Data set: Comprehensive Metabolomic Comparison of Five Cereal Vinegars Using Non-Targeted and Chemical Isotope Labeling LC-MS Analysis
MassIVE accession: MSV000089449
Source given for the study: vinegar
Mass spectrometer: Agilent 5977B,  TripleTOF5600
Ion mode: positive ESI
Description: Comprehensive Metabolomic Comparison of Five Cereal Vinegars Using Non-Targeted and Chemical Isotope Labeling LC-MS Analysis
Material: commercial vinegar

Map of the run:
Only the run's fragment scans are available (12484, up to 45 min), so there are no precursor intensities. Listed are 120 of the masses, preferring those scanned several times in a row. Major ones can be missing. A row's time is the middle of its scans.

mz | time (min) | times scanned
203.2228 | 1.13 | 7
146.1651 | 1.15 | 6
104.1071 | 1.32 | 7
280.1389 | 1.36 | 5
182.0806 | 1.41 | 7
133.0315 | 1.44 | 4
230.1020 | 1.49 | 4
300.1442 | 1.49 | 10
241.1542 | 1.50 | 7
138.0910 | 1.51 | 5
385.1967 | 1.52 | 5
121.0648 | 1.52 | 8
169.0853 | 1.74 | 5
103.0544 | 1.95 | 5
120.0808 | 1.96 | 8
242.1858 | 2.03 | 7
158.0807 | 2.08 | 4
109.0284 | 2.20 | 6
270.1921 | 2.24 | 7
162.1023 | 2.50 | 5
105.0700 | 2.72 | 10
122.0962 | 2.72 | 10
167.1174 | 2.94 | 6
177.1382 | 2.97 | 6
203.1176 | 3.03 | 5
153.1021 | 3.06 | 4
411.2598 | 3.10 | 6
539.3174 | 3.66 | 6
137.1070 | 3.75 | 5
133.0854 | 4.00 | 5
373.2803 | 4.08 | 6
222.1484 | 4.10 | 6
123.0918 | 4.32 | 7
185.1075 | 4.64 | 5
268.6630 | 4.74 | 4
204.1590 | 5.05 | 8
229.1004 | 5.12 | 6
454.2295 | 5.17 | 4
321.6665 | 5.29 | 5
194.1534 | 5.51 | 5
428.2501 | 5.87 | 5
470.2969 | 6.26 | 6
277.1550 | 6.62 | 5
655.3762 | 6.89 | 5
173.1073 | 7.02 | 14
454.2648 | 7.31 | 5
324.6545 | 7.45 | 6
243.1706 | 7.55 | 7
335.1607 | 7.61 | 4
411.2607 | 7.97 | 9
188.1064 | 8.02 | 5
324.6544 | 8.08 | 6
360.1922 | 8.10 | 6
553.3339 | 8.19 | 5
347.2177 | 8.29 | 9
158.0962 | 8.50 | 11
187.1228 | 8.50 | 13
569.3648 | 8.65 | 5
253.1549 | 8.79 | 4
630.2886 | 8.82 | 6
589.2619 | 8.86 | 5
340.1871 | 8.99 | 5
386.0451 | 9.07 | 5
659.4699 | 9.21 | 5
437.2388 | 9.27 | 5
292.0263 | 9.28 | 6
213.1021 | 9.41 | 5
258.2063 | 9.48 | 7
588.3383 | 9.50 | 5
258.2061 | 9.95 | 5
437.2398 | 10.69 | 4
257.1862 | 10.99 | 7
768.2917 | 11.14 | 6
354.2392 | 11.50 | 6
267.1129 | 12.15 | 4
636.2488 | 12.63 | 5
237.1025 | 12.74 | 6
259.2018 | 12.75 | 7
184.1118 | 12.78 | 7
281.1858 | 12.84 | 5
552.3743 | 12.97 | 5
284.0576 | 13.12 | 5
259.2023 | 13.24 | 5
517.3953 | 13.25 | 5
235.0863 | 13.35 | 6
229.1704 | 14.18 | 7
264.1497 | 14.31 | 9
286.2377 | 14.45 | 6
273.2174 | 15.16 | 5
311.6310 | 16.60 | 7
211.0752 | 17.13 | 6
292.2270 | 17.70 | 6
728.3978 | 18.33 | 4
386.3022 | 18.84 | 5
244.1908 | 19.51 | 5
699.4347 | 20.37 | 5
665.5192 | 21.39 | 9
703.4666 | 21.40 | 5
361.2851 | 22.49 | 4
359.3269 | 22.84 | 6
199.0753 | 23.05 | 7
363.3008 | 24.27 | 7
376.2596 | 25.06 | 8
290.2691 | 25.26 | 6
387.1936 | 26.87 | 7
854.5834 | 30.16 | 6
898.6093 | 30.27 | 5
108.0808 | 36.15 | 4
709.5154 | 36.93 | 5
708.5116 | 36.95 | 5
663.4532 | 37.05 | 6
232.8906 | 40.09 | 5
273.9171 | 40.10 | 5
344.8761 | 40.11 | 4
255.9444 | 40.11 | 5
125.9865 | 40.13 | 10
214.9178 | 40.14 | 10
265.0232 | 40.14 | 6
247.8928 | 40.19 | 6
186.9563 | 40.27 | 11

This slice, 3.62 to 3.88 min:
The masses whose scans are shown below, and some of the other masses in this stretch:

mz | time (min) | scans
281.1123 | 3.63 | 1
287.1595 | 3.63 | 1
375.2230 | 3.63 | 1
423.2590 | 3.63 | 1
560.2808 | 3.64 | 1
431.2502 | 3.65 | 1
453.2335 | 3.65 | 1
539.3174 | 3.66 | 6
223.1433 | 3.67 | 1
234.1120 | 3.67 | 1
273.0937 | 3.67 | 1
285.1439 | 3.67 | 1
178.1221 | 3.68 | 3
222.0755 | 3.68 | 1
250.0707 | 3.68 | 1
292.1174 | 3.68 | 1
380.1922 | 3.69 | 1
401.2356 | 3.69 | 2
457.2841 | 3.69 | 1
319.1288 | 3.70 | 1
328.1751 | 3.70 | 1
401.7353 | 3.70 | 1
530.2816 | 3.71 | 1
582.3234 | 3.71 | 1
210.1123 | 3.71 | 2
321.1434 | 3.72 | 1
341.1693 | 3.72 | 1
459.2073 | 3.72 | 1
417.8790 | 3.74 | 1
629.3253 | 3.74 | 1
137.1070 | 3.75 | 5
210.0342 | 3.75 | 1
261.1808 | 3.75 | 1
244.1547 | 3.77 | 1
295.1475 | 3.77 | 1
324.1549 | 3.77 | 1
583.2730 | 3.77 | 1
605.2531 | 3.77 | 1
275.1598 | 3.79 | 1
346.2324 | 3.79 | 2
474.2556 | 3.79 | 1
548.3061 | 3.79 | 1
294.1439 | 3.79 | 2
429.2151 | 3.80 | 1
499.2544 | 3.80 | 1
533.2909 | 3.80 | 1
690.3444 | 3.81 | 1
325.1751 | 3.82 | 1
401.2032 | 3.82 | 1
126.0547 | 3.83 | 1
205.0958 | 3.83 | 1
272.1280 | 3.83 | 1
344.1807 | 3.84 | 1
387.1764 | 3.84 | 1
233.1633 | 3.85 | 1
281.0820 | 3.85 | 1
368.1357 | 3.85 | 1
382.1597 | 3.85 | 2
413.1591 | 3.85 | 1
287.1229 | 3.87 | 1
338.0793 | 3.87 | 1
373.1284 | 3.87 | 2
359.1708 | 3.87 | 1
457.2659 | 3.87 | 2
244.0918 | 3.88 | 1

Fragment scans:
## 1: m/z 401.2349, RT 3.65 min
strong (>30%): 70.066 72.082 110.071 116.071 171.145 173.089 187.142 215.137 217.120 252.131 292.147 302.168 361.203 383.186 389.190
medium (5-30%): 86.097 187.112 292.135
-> Fragments with one fitting formula: 116.071 C5H10NO2+, 86.097 C5H12N+, 72.082 C4H10N+, 70.066 C4H8N+. Often a marker: 86.097 (leucine or isoleucine immonium), 70.066 (proline immonium); isomers are possible.

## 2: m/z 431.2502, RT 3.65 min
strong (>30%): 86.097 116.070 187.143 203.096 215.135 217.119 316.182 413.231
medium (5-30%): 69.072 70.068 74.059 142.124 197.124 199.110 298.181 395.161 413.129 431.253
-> Fragments with one fitting formula: 116.070 C5H10NO2+, 86.097 C5H12N+, 74.059 C3H8NO+. Often a marker: 86.097 (leucine or isoleucine immonium); isomers are possible.

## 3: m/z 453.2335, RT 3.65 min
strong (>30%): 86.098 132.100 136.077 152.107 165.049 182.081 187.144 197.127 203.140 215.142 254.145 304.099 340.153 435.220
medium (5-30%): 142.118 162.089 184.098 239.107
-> Ion formula probably C21H33N4O7+. Estimated probability 0.57.
Annotated peaks:
136.077: C8H10NO+
152.107: C9H14NO+
182.081: C9H12NO3+
184.098: C9H14NO3+
187.144: C9H19N2O2+
203.140: C9H19N2O3+
239.107: C16H15O2+
304.099: C10H16N4O7+•
340.153: C20H22NO4+
Candidates for C21H32N4O7 [M+H]+, with the chance of each:
0.17 CC(C)CC(NC(=O)C(N)C(C)O)C(=O)NCC(=O)NC(Cc1ccc(O)cc1)C(=O)O
0.83 other

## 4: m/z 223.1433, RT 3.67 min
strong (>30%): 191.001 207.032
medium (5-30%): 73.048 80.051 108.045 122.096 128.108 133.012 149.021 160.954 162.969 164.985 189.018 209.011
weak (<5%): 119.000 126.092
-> Fragments with one fitting formula: 128.108 C7H14NO+, 122.096 C8H12N+, 80.051 C5H6N+.

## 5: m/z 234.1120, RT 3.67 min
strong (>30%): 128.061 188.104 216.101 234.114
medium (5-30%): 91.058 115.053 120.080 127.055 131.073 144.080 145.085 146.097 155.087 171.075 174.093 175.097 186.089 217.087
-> Ion C13H16NO3+, likely [M+H]+ of C13H15NO3; structure open. Estimated probability 0.92.
Annotated peaks:
115.053: C9H7+
120.080: C8H10N+
127.055: C10H7+
128.061: C10H8+•
131.073: C9H9N+•
144.080: C10H10N+ (loss of C3H6O3)
145.085: C7H13O3+ (loss of C6H3N)
146.097: C10H12N+ (loss of C3H4O3)
155.087: C12H11+ (loss of CH5NO3)
216.101: C13H14NO2+ (loss of H2O)
217.087: C13H13O3+ (loss of NH3)
234.114: precursor
Candidates for C13H15NO3 [M+H]+, with the chance of each:
0.06 Cc1cc2c(c3c1NC(=O)CC3)OC(CO)C2
0.05 phyllantidine, O=C1C=C2C=CC3CC2(O1)C1CCCCN1O3
0.89 other

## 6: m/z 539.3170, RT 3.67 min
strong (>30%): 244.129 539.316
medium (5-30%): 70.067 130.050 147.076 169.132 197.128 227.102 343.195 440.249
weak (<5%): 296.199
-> Tentatively CC(C)C(N)C(=O)N1CCCC1C(=O)NC(C(=O)N1CCCC1C(=O)NC(CCC(N)=O)C(=O)O)C(C)C or a related isomer (C25H42N6O7, [M+H]+). Estimated probability 0.63. Likely class: Carboxylic acids and derivatives.
Annotated peaks:
130.050: C5H8NO3+
147.076: C5H11N2O3+
197.128: C10H17N2O2+
227.102: C10H15N2O4+
244.129: C10H18N3O4+
440.249: C20H34N5O6+ (loss of C5H9NO)
539.316: precursor

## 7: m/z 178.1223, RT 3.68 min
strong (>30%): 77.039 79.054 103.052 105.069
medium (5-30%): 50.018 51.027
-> Fragments with one fitting formula: 79.054 C6H7+, 77.039 C6H5+.

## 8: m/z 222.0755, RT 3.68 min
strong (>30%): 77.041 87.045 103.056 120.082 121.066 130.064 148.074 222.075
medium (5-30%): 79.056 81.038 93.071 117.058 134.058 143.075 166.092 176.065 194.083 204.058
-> Ion C11H12NO4+, likely [M+H]+ of C11H11NO4; structure open.

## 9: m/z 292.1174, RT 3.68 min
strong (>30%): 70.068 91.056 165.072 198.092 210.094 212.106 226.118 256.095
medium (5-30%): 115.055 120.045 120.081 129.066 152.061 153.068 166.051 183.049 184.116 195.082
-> Fragments with one fitting formula: 129.066 C5H9N2O2+, 120.081 C8H10N+, 115.055 C9H7+. Often a marker: 120.081 (phenylalanine immonium); isomers are possible.

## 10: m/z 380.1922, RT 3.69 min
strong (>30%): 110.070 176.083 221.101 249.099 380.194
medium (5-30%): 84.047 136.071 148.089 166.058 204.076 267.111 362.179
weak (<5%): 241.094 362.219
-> Ion formula probably C17H26N5O5+. Estimated probability 0.80.
Annotated peaks:
110.070: C5H8N3+
136.071: C3H10N3O3+
204.076: C10H10N3O2+
241.094: C9H13N4O4+
249.099: C11H13N4O3+
380.194: precursor

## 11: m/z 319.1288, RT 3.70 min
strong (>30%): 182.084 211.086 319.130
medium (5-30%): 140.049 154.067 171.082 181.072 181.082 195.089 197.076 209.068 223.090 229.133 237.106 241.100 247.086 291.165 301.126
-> Ion formula probably C16H19N2O5+. Estimated probability 0.54.
Annotated peaks:
140.049: C10H6N+
171.082: C12H11O+
181.082: C5H13N2O5+
182.084: C12H10N2+•
195.089: C10H13NO3+•
209.068: C10H11NO4+•
211.086: C13H11N2O+
229.133: C14H17N2O+ (loss of C2H2O4)
247.086: C16H11N2O+
319.130: precursor
Candidates for C16H18N2O5 [M+H]+, with the chance of each:
0.10 OCc1cc2c([nH]c3ccccc32)c(C(O)C(O)C(O)CO)n1
0.03 1-(9H-pyrido[3,4-b]indol-1-yl)pentane-1,2,3,4,5-pentol, OCC(O)C(O)C(O)C(O)c1nccc2c1[nH]c1ccccc12 (in silico)
0.87 other

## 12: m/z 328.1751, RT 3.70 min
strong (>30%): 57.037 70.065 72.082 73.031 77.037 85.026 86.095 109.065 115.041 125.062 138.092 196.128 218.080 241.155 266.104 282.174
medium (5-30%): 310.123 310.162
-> Fragments with one fitting formula: 138.092 C8H12NO+, 70.065 C4H8N+. Often a marker: 70.065 (proline immonium); isomers are possible.

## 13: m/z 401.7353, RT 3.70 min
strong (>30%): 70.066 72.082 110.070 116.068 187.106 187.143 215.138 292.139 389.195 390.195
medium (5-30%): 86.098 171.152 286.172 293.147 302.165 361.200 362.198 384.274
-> Fragments with one fitting formula: 70.066 C4H8N+. Often a marker: 70.066 (proline immonium); isomers are possible.

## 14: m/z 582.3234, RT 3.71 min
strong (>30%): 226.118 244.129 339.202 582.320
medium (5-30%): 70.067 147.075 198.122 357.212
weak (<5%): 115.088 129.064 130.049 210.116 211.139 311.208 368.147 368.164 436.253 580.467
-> Ion formula probably C26H44N7O8+. Estimated probability 0.52.
Annotated peaks:
130.049: C5H8NO3+
211.139: C6H19N4O4+
226.118: C10H16N3O3+
368.147: C16H22N3O7+
582.320: precursor

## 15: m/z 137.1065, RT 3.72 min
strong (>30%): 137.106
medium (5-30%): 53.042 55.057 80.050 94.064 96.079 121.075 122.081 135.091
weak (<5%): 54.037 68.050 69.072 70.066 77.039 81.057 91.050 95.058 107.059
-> [M+H]+, C8H12N2, Cc1nc(C)c(C)nc1C, 2,3,5,6-Tetramethylpyrazine [level 2]. Belongs to Diazines.
Annotated peaks:
68.050: C4H6N+ (loss of C4H7N)
70.066: C4H8N+ (loss of C4H5N)
77.039: C6H5+ (loss of C2H8N2)
80.050: C5H6N+ (loss of C3H7N)
94.064: C6H8N+ (loss of C2H5N)
121.075: C7H9N2+ (loss of CH4)
137.106: precursor

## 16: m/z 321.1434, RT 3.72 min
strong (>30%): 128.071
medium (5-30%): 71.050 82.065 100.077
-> Composition C16H21N2O5+; not identified further. Estimated probability 1.00. Likely class: Carboxylic acids and derivatives.
Annotated peaks:
71.050: C4H7O+
82.065: C5H8N+
100.077: C5H10NO+
128.071: C6H10NO2+

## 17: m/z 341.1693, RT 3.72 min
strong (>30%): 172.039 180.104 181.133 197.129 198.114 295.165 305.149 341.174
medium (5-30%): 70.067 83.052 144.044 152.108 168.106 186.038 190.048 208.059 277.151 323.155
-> Losses from the precursor: 2 H2O to 305.149, CH2O2 to 295.165. Candidate ion formulas, none certain: C16H25N2O6+, score 0.77. Top candidate: [M+H]+ of C16H24N2O6. Assuming C16H25N2O6+: assigned ions: 305.149 C16H21N2O4+, 295.165 C15H23N2O4+, 208.059 C10H10NO4+, 197.129 C10H17N2O2+, 181.133 C10H17N2O+, 172.039 C10H6NO2+, 152.108 C9H14NO+, 144.044 C9H6NO+.

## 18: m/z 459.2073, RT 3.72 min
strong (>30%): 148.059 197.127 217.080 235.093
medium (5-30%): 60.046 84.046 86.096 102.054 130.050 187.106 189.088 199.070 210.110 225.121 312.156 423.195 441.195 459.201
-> Ion C19H31N4O9+, likely [M+H]+ of C19H30N4O9; structure open. Estimated probability 0.96. Likely class: Polypeptides.
Annotated peaks:
86.096: C5H12N+
102.054: C4H8NO2+
130.050: C5H8NO3+
187.106: C8H15N2O3+
189.088: C7H13N2O4+
197.127: C10H17N2O2+
199.070: C8H11N2O4+
235.093: C8H15N2O6+
312.156: C14H22N3O5+
441.195: C19H29N4O8+ (loss of H2O)

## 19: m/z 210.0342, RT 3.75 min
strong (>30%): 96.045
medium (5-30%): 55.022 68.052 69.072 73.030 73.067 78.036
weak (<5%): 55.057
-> Fragments with one fitting formula: 96.045 C5H6NO+. Candidate ion formulas, none certain: C8H8N3O2S+, score 0.09.

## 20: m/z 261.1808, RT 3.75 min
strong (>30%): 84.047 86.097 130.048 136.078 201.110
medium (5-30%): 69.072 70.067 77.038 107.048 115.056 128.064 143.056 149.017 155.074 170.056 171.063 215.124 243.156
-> Fragments with one fitting formula: 86.097 C5H12N+. Often a marker: 86.097 (leucine or isoleucine immonium); isomers are possible.

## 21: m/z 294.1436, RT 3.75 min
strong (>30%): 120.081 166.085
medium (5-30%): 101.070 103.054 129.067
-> [M+H]+ of C14H19N3O4; probably Ala-Gly-Phe, CC(N)C(=O)NCC(=O)NC(Cc1ccccc1)C(=O)O or a near isomer. Estimated probability 0.74. Likely class: Polypeptides.
Annotated peaks:
101.070: C4H9N2O+
103.054: C8H7+
120.081: C8H10N+
129.067: C5H9N2O2+
166.085: C9H12NO2+

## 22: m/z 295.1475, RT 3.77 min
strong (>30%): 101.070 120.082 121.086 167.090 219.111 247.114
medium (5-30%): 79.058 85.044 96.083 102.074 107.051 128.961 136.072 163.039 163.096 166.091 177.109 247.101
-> Tentatively Ala-Gly-Phe, CC(N)C(=O)NCC(=O)NC(Cc1ccccc1)C(=O)O or a related isomer (C14H19N3O4, [M+H]+). What was isolated is the M+1 isotope of that ion. Estimated probability 0.63.

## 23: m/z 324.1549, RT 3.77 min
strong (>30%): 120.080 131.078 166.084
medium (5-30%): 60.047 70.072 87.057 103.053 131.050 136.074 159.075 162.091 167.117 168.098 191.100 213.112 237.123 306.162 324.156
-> Tentatively Ser-Ala-Phe, CC(NC(=O)C(N)CO)C(=O)NC(Cc1ccccc1)C(=O)O or a related isomer (C15H21N3O5, [M+H]+). Estimated probability 0.63. Likely class: Polypeptides.
Annotated peaks:
87.057: C3H7N2O+
103.053: C8H7+
120.080: C8H10N+
131.050: C9H7O+
162.091: C10H12NO+
167.117: C9H15N2O+
168.098: C4H14N3O4+
213.112: C11H17O4+
237.123: C12H17N2O3+ (loss of C3H5NO2)
324.156: precursor

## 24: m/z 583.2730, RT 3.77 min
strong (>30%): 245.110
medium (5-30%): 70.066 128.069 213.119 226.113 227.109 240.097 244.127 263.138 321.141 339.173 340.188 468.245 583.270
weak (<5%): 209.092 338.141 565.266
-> Ion formula probably C25H39N6O10+. Estimated probability 0.54.
Annotated peaks:
70.066: C4H8N+
209.092: C10H13N2O3+
213.119: C5H17N4O5+
226.113: C5H16N5O5+
244.127: C5H18N5O6+
245.110: C5H17N4O7+
321.141: C11H21N4O7+
468.245: C21H34N5O7+
583.270: precursor

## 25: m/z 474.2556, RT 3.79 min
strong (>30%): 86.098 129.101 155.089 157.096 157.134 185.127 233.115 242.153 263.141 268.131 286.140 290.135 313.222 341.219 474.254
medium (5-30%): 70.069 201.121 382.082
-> Not annotated.

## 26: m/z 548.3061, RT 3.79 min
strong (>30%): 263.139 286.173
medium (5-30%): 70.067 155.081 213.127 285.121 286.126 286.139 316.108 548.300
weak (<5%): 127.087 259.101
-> Ion C27H42N5O7+, likely [M+H]+ of C27H41N5O7; structure open. Estimated probability 0.86.
Annotated peaks:
127.087: C6H11N2O+
155.081: C7H11N2O2+
213.127: C15H17O+
263.139: C14H19N2O3+
286.139: C12H20N3O5+
286.173: C8H24N5O6+

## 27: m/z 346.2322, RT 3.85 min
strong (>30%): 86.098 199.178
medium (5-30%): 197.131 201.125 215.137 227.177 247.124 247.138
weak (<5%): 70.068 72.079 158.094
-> Ion C16H32N3O5+, likely [M+H]+ of C16H31N3O5; structure open. Estimated probability 0.93. Likely class: Polypeptides. A better scan would help confirm this.
Annotated peaks:
86.098: C5H12N+
201.125: C9H17N2O3+
227.177: C12H23N2O2+

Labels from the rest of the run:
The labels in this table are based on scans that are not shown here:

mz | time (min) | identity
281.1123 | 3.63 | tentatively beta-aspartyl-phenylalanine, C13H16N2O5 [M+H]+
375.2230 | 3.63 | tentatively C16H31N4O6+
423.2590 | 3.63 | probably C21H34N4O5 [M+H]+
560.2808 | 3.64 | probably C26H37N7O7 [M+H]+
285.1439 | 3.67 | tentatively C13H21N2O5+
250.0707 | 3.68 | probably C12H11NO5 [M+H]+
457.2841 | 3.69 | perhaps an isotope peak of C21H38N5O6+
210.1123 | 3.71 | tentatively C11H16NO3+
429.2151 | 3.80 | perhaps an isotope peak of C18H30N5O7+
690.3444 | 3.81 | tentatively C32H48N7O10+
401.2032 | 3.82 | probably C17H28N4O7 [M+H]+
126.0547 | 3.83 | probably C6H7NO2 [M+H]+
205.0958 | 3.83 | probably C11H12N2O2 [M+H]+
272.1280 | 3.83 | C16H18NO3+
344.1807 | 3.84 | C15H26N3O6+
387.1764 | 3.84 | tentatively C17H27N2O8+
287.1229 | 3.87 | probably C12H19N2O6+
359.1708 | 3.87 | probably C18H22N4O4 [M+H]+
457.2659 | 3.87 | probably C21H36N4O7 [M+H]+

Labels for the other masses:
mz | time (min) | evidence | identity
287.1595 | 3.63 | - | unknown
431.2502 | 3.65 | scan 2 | unknown
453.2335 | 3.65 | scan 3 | tentatively C21H33N4O7+
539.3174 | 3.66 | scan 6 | tentatively CC(C)C(N)C(=O)N1CCCC1C(=O)NC(C(=O)N1CCCC1C(=O)NC(CCC(N)=O)C(=O)O)C(C)C or an isomer, C25H42N6O7 [M+H]+
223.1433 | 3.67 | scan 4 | unknown
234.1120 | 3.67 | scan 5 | probably C13H15NO3 [M+H]+
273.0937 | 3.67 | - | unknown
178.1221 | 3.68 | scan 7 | unknown
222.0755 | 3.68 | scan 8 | probably C11H11NO4 [M+H]+
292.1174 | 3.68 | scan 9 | unknown
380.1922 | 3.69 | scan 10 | tentatively C17H26N5O5+
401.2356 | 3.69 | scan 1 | unknown
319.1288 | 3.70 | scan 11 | tentatively C16H19N2O5+
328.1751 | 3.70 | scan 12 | unknown
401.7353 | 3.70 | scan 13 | unknown
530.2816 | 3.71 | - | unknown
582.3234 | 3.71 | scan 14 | tentatively C26H44N7O8+
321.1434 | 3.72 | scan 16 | C16H21N2O5+
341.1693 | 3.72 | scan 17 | unknown
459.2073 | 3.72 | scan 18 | probably C19H30N4O9 [M+H]+
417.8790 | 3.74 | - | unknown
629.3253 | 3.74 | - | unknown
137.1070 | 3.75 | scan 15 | putatively 2,3,5,6-Tetramethylpyrazine, C8H12N2 [M+H]+
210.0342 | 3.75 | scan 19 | unknown
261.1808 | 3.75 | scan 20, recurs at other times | unknown (perhaps background, or a peak's tail)
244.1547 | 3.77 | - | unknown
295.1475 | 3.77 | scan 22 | perhaps an isotope peak of C14H20N3O4+
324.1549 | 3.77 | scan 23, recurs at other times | tentatively Ser-Ala-Phe or an isomer, C15H21N3O5 [M+H]+ (perhaps background, or a peak's tail)
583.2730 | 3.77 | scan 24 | tentatively C25H39N6O10+
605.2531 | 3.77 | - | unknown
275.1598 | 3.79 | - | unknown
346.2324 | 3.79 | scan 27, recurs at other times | probably C16H31N3O5 [M+H]+ (perhaps background, or a peak's tail)
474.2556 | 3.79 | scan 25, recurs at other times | unknown (perhaps background, or a peak's tail)
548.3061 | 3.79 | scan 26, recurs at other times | probably C27H41N5O7 [M+H]+ (perhaps background, or a peak's tail)
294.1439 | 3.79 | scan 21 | likely Ala-Gly-Phe or an isomer, C14H19N3O4 [M+H]+
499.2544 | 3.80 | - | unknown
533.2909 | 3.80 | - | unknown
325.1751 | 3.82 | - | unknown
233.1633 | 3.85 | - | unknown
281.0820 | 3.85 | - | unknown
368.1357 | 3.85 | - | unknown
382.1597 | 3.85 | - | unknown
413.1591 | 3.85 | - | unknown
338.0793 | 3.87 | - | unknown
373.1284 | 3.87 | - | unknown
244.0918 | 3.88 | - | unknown